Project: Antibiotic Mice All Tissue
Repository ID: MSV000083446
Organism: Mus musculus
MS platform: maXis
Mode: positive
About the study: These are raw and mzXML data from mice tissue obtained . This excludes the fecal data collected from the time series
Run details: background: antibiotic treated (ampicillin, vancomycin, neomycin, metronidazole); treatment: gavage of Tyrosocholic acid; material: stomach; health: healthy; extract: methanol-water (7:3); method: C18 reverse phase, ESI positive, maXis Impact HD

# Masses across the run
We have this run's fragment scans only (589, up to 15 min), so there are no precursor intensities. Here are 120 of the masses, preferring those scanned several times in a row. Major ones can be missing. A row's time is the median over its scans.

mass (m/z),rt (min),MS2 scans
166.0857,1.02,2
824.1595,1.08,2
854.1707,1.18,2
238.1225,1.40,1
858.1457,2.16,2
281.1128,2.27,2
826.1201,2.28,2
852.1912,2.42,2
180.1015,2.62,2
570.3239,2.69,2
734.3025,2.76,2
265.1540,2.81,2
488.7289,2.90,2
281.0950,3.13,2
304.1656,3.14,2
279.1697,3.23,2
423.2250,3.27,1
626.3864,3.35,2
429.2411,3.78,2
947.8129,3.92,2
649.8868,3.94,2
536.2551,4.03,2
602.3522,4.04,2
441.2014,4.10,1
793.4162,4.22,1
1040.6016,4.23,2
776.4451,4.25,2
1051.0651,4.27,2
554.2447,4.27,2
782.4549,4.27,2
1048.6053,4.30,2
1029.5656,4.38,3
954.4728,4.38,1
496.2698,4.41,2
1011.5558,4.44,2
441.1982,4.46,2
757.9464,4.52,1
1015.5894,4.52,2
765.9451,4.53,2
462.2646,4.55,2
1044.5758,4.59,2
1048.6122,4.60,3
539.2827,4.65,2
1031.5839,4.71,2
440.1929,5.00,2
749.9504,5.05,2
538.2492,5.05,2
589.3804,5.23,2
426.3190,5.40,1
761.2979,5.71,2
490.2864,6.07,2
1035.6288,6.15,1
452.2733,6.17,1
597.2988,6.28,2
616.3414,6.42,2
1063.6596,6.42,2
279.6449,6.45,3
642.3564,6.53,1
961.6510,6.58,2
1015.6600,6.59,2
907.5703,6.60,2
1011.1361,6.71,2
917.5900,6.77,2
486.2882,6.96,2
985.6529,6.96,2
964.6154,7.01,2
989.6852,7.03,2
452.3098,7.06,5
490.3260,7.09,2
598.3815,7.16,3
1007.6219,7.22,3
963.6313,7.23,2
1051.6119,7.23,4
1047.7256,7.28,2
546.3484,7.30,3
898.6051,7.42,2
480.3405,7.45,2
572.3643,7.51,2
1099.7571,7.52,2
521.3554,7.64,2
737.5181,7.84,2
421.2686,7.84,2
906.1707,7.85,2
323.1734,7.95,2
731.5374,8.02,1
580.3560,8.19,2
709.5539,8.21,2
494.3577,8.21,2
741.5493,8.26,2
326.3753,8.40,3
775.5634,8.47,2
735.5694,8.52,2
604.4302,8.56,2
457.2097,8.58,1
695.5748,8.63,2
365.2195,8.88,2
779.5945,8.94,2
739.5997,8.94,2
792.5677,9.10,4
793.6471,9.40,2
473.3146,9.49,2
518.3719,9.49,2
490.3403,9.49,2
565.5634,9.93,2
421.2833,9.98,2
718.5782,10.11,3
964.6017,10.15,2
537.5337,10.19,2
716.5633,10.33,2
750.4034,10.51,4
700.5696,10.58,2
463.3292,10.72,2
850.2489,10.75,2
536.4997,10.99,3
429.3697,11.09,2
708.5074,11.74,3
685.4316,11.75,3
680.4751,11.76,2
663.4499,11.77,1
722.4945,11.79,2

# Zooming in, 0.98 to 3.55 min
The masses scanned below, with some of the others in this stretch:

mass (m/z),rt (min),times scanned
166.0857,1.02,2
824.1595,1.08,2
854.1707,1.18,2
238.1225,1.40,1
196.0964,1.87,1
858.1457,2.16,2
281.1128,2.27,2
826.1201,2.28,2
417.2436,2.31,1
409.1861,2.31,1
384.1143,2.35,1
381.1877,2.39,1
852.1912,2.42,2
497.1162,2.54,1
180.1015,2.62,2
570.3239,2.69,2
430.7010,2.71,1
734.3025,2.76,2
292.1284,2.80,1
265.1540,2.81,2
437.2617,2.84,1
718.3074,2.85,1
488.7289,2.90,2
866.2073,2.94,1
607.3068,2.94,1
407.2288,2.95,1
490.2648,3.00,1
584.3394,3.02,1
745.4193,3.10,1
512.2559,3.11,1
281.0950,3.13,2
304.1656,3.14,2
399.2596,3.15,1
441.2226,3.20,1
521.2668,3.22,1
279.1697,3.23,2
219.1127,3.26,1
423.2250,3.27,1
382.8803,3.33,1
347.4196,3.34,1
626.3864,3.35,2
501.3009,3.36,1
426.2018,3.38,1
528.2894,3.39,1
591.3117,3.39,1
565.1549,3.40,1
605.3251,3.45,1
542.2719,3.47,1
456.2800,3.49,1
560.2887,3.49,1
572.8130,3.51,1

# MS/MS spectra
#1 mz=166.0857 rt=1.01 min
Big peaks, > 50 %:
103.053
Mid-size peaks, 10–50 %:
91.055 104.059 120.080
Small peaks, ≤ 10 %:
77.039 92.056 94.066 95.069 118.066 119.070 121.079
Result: Tentatively Phenylalanine, NC(Cc1ccccc1)C(=O)O (C9H11NO2, [M+H]+). (p = 0.68).
Peak assignments: 77.039 = C6H5+ | 91.055 = C7H7+ | 103.053 = C8H7+ | 118.066 = C8H8N+ | 120.080 = C8H10N+
Chance of each structure for C9H11NO2 [M+H]+: Phenylalanine, NC(Cc1ccccc1)C(=O)O, p=0.68 | something else, p=0.32

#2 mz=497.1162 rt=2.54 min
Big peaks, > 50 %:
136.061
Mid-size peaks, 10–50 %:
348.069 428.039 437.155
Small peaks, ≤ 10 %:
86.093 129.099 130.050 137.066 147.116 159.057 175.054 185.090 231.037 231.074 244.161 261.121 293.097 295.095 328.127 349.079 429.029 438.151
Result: Tentative composition C18H22N6O9P+. (p = 0.61).
Peak assignments: 130.050 = C5H8NO3+ | 136.061 = C5H6N5+ | 147.116 = C11H15+ | 328.127 = C17H18N3O4+
Chance of each structure for C18H21N6O9P [M+H]+: 2-Amino-3-hydroxy-4-methylbenzoyl-AMP, Cc1ccc(C(=O)OP(=O)(O)OCC2OC(n3cnc4c(N)ncnc43)C(O)C2O)c(N)c1O, p=0.40 | something else, p=0.60

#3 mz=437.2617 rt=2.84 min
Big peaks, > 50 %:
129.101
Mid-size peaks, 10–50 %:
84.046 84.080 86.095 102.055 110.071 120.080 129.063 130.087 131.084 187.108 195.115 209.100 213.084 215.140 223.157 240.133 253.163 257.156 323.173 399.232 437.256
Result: Small ions: 120.080 C8H10N+, 102.055 C4H8NO2+, 86.095 C5H12N+, 84.080 C5H10N+. Commonly read as 120.080 (phenylalanine immonium), 86.095 (leucine or isoleucine immonium), 84.080 (lysine or pipecolate immonium), though other structures fit.

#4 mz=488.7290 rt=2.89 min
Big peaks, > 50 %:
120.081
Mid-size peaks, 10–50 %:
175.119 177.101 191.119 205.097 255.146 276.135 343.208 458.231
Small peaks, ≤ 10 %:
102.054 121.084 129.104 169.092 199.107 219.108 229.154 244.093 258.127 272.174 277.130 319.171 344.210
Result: Small ions: 120.081 C8H10N+, 102.054 C4H8NO2+. Commonly read as 120.081 (phenylalanine immonium), though other structures fit.

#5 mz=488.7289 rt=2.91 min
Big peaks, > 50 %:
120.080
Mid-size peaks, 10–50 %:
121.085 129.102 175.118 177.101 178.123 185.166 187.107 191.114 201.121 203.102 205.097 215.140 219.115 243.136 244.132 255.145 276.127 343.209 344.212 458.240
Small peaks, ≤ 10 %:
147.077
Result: Small ions: 120.080 C8H10N+. Commonly read as 120.080 (phenylalanine immonium), though other structures fit.

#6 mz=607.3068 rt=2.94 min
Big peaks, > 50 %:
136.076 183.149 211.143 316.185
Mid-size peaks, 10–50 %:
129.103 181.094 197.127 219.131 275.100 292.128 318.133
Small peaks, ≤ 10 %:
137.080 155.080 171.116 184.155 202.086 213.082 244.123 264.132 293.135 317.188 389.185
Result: Likely formula C28H42N6O9 ([M+H]+, ion C28H43N6O9+). (p = 0.95).
Peak assignments: 129.103 = C6H13N2O+ | 136.076 = C8H10NO+ | 171.116 = C13H15+ | 183.149 = C10H19N2O+ | 197.127 = C10H17N2O2+ | 202.086 = C12H12NO2+ | 211.143 = C11H19N2O2+ | 213.082 = C4H13N4O6+ | 244.123 = C5H18N5O6+ | 264.132 = C13H18N3O3+ | 292.128 = C14H18N3O4+ | 316.185 = C14H26N3O5+
Chance of each structure for C28H42N6O9 [M+H]+: CC(C)CC(NC(=O)C1CCCN1C(=O)C(CCC(N)=O)NC(=O)C(N)Cc1ccc(O)cc1)C(=O)NC(CO)C(=O)O (in silico), p=0.08 | CCC(C)C(NC(=O)C1CCCN1C(=O)C(CCC(N)=O)NC(=O)C(N)Cc1ccc(O)cc1)C(=O)NC(CO)C(=O)O (in silico), p=0.05 | something else, p=0.87

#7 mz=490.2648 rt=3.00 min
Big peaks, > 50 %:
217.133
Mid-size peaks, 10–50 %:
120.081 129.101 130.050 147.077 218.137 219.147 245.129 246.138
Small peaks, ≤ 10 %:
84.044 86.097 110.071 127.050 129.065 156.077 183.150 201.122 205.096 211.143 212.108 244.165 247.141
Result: Composition C24H36N5O6+; not identified further. (p = 0.99).
Peak assignments: 84.044 = C4H6NO+ | 86.097 = C5H12N+ | 110.071 = C5H8N3+ | 120.081 = C8H10N+ | 129.101 = C6H13N2O+ | 130.050 = C5H8NO3+ | 147.077 = C5H11N2O3+ | 217.133 = C13H17N2O+ | 219.147 = C13H19N2O+ | 245.129 = C14H17N2O2+

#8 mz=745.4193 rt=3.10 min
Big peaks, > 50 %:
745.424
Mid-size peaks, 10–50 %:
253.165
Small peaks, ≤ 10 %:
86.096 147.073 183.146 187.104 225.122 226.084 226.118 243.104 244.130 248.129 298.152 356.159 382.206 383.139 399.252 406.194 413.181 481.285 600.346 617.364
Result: Small ions: 86.096 C5H12N+. Commonly read as 86.096 (leucine or isoleucine immonium), though other structures fit.

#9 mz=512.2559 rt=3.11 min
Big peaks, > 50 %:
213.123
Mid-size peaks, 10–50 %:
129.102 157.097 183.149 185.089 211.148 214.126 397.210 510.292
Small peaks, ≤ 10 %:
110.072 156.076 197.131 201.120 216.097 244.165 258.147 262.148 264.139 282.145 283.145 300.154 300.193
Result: Small ions: 129.102 C6H13N2O+.

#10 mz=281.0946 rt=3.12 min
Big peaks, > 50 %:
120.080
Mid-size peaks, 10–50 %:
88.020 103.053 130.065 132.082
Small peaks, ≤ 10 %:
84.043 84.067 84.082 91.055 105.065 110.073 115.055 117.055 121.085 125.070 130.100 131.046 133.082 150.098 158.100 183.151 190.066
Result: Tentatively 3-phenyl-2-(1,3-thiazolidine-4-carbonylamino)propanoic acid, O=C(O)C(Cc1ccccc1)NC(=O)C1CSCN1 or a related isomer (C13H16N2O3S, [M+H]+). (p = 0.68).
Peak assignments: 88.020 = C3H6NS+ | 91.055 = C7H7+ | 103.053 = C8H7+ | 120.080 = C8H10N+ | 130.065 = C9H8N+

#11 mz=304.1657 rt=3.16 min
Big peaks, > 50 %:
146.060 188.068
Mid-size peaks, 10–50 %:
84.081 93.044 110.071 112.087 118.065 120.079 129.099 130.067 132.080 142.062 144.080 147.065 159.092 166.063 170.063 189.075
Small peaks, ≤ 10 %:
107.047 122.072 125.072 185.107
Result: Tentatively tryptophylvaline, CC(C)C(NC(=O)C(N)Cc1c[nH]c2ccccc12)C(=O)O or a related isomer (C16H21N3O3, [M+H]+). A better scan would help confirm this. (p = 0.53).
Peak assignments: 84.081 = C5H10N+ | 93.044 = C5H5N2+ | 110.071 = C5H8N3+ | 112.087 = C5H10N3+ | 118.065 = C8H8N+ | 120.079 = C8H10N+ | 125.072 = C6H9N2O+ | 132.080 = C9H10N+ | 144.080 = C10H10N+ | 146.060 = C9H8NO+ | 185.107 = C12H13N2+ | 188.068 = C11H10NO2+

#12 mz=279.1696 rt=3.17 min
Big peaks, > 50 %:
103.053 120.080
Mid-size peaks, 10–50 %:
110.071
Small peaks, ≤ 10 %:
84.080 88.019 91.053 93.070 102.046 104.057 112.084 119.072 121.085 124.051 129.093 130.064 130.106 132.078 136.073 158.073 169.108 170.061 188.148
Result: Composition C15H23N2O3+; not identified further. (p = 1.00).
Peak assignments: 91.053 = C7H7+ | 93.070 = C7H9+ | 103.053 = C8H7+ | 120.080 = C8H10N+

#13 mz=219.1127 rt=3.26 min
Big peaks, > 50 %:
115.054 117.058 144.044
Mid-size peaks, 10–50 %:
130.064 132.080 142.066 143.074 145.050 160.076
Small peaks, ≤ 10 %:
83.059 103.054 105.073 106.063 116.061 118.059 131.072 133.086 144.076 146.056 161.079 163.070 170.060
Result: Likely formula C12H14N2O2 ([M+H]+, ion C12H15N2O2+). (p = 0.88).
Peak assignments: 83.059 = C4H7N2+ | 103.054 = C8H7+ | 106.063 = C7H8N+ | 115.054 = C9H7+ | 130.064 = C9H8N+ | 132.080 = C9H10N+ | 144.044 = C9H6NO+ | 170.060 = C11H8NO+

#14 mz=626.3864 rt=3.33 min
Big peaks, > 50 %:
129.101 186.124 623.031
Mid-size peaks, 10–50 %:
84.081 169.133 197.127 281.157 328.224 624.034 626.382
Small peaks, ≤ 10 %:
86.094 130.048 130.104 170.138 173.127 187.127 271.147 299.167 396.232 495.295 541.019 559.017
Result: Likely formula C29H51N7O8 ([M+H]+, ion C29H52N7O8+). (p = 0.82).
Peak assignments: 84.081 = C5H10N+ | 129.101 = C6H13N2O+ | 169.133 = C9H17N2O+ | 173.127 = C8H17N2O2+ | 186.124 = C8H16N3O2+ | 197.127 = C10H17N2O2+ | 626.382 = C29H52N7O8+ (precursor)

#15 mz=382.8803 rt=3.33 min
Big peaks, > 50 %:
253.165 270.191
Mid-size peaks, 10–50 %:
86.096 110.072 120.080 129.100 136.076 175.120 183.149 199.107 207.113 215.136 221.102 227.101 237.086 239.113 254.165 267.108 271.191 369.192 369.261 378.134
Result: Small ions: 136.076 C8H10NO+, 120.080 C8H10N+, 86.096 C5H12N+. Commonly read as 136.076 (tyrosine immonium), 120.080 (phenylalanine immonium), 86.096 (leucine or isoleucine immonium), though other structures fit.

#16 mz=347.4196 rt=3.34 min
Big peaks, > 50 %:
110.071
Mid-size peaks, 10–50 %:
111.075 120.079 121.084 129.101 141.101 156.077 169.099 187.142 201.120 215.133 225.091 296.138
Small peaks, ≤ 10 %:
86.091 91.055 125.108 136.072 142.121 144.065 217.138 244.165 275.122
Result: Small ions: 144.065 C6H10NO3+.

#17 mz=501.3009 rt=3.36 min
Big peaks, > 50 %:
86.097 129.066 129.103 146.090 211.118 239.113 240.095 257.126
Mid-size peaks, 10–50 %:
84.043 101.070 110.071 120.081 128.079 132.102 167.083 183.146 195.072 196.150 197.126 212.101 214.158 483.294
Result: Likely formula C22H40N6O7 ([M+H]+, ion C22H41N6O7+). (p = 0.86).
Peak assignments: 84.043 = C4H6NO+ | 86.097 = C5H12N+ | 101.070 = C4H9N2O+ | 110.071 = C5H8N3+ | 120.081 = C8H10N+ | 129.066 = C5H9N2O2+ | 132.102 = C6H14NO2+ | 195.072 = C4H11N4O5+ | 197.126 = C10H17N2O2+ | 214.158 = C15H20N+ | 257.126 = C15H17N2O2+

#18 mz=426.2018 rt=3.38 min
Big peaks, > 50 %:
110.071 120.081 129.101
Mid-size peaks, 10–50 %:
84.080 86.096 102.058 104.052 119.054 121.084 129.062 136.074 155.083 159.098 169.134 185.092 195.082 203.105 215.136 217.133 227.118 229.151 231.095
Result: Likely formula C23H27N3O5 ([M+H]+, ion C23H28N3O5+). A better scan would help confirm this. (p = 0.74).
Peak assignments: 84.080 = C5H10N+ | 86.096 = C5H12N+ | 110.071 = C5H8N3+ | 120.081 = C8H10N+ | 129.101 = C6H13N2O+ | 136.074 = C8H10NO+ | 185.092 = C8H13N2O3+ | 203.105 = C13H15O2+ | 217.133 = C13H17N2O+ | 227.118 = C14H15N2O+ | 231.095 = C9H15N2O5+
Chance of each structure for C23H27N3O5 [M+H]+: Pro-Phe-Tyr, O=C(O)C(Cc1ccc(O)cc1)NC(=O)C(Cc1ccccc1)NC(=O)C1CCCN1, p=0.50 | something else, p=0.50

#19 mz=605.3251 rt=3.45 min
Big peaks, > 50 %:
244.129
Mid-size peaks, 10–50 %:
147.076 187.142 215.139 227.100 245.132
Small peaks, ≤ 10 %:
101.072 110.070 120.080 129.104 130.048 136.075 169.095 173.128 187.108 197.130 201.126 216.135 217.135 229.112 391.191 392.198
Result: Likely formula C29H44N6O8 ([M+H]+, ion C29H45N6O8+). (p = 0.93).
Peak assignments: 101.072 = C4H9N2O+ | 120.080 = C8H10N+ | 147.076 = C5H11N2O3+ | 187.108 = C8H15N2O3+ | 187.142 = C9H19N2O2+ | 215.139 = C10H19N2O3+ | 244.129 = C10H18N3O4+ | 391.191 = C14H27N6O7+

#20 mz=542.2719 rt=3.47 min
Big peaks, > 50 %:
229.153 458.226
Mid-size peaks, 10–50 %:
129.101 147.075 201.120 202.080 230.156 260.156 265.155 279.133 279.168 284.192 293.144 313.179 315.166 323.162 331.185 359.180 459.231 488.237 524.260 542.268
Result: Likely formula C25H39N3O10 ([M+H]+, ion C25H40N3O10+). A better scan would help confirm this. (p = 0.77).
Peak assignments: 129.101 = C6H13N2O+ | 147.075 = C5H11N2O3+ | 202.080 = C7H12N3O4+ | 229.153 = C11H21N2O3+ | 265.155 = C14H21N2O3+ | 279.133 = C14H19N2O4+ | 279.168 = C15H23N2O3+ | 313.179 = C20H25O3+ | 331.185 = C15H27N2O6+ | 359.180 = C16H27N2O7+ | 458.226 = C24H32N3O6+ | 488.237 = C25H34N3O7+ | 524.260 = C25H38N3O9+ | 542.268 = C25H40N3O10+ (precursor)
Chance of each structure for C25H39N3O10 [M+H]+: CC(C)CC(NC(=O)C(NCC(=O)C(O)C(O)C(O)CO)C(C)O)C(=O)NC(Cc1ccccc1)C(=O)O (in silico), p=0.13 | something else, p=0.87

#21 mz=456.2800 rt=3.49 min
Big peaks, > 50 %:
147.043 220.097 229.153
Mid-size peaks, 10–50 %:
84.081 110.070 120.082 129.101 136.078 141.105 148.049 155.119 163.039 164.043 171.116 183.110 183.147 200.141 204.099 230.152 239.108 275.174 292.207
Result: Small ions: 171.116 C13H15+, 84.081 C5H10N+.

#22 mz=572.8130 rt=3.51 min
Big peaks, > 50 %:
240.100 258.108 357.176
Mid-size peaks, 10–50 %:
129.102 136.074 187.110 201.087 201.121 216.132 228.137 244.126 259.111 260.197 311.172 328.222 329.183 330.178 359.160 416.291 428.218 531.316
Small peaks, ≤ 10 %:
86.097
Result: Small ions: 86.097 C5H12N+.

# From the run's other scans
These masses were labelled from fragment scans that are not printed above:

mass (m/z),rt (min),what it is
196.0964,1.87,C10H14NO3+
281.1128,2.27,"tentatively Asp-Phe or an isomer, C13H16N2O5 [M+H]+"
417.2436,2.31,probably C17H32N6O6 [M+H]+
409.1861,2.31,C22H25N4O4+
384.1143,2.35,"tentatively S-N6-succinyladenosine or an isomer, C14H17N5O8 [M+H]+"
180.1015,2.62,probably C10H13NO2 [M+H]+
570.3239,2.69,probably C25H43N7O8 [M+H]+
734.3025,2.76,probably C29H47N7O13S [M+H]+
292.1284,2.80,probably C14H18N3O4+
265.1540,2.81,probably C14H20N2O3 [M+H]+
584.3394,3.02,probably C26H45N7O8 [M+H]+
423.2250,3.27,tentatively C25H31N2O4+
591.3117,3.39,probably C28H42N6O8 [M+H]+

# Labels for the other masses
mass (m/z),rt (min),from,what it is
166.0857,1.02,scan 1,"tentatively Phenylalanine, C9H11NO2 [M+H]+"
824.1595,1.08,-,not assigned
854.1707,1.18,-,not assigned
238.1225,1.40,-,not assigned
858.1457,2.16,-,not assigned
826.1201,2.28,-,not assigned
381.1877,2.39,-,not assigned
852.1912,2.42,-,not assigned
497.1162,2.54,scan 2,tentatively C18H22N6O9P+
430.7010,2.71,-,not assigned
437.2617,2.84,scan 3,not assigned
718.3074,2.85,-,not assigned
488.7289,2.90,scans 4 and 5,not assigned
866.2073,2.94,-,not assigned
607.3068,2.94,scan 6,probably C28H42N6O9 [M+H]+
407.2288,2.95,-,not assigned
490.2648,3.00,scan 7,C24H36N5O6+
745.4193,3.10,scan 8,not assigned
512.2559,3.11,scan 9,not assigned
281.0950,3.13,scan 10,"tentatively 3-phenyl-2-(1,3-thiazolidine-4-carbonylamino)propanoic acid or an isomer, C13H16N2O3S [M+H]+"
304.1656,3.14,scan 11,"tentatively tryptophylvaline or an isomer, C16H21N3O3 [M+H]+"
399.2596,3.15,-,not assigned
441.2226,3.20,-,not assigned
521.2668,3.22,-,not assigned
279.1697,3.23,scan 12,C15H23N2O3+
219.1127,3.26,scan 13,probably C12H14N2O2 [M+H]+
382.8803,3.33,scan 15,not assigned
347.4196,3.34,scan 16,not assigned
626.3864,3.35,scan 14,probably C29H51N7O8 [M+H]+
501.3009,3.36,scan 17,probably C22H40N6O7 [M+H]+
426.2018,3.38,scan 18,probably C23H27N3O5 [M+H]+
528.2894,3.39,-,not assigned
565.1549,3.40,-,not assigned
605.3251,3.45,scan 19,probably C29H44N6O8 [M+H]+
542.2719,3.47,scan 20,probably C25H39N3O10 [M+H]+
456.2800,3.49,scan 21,not assigned
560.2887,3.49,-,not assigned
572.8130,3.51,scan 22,not assigned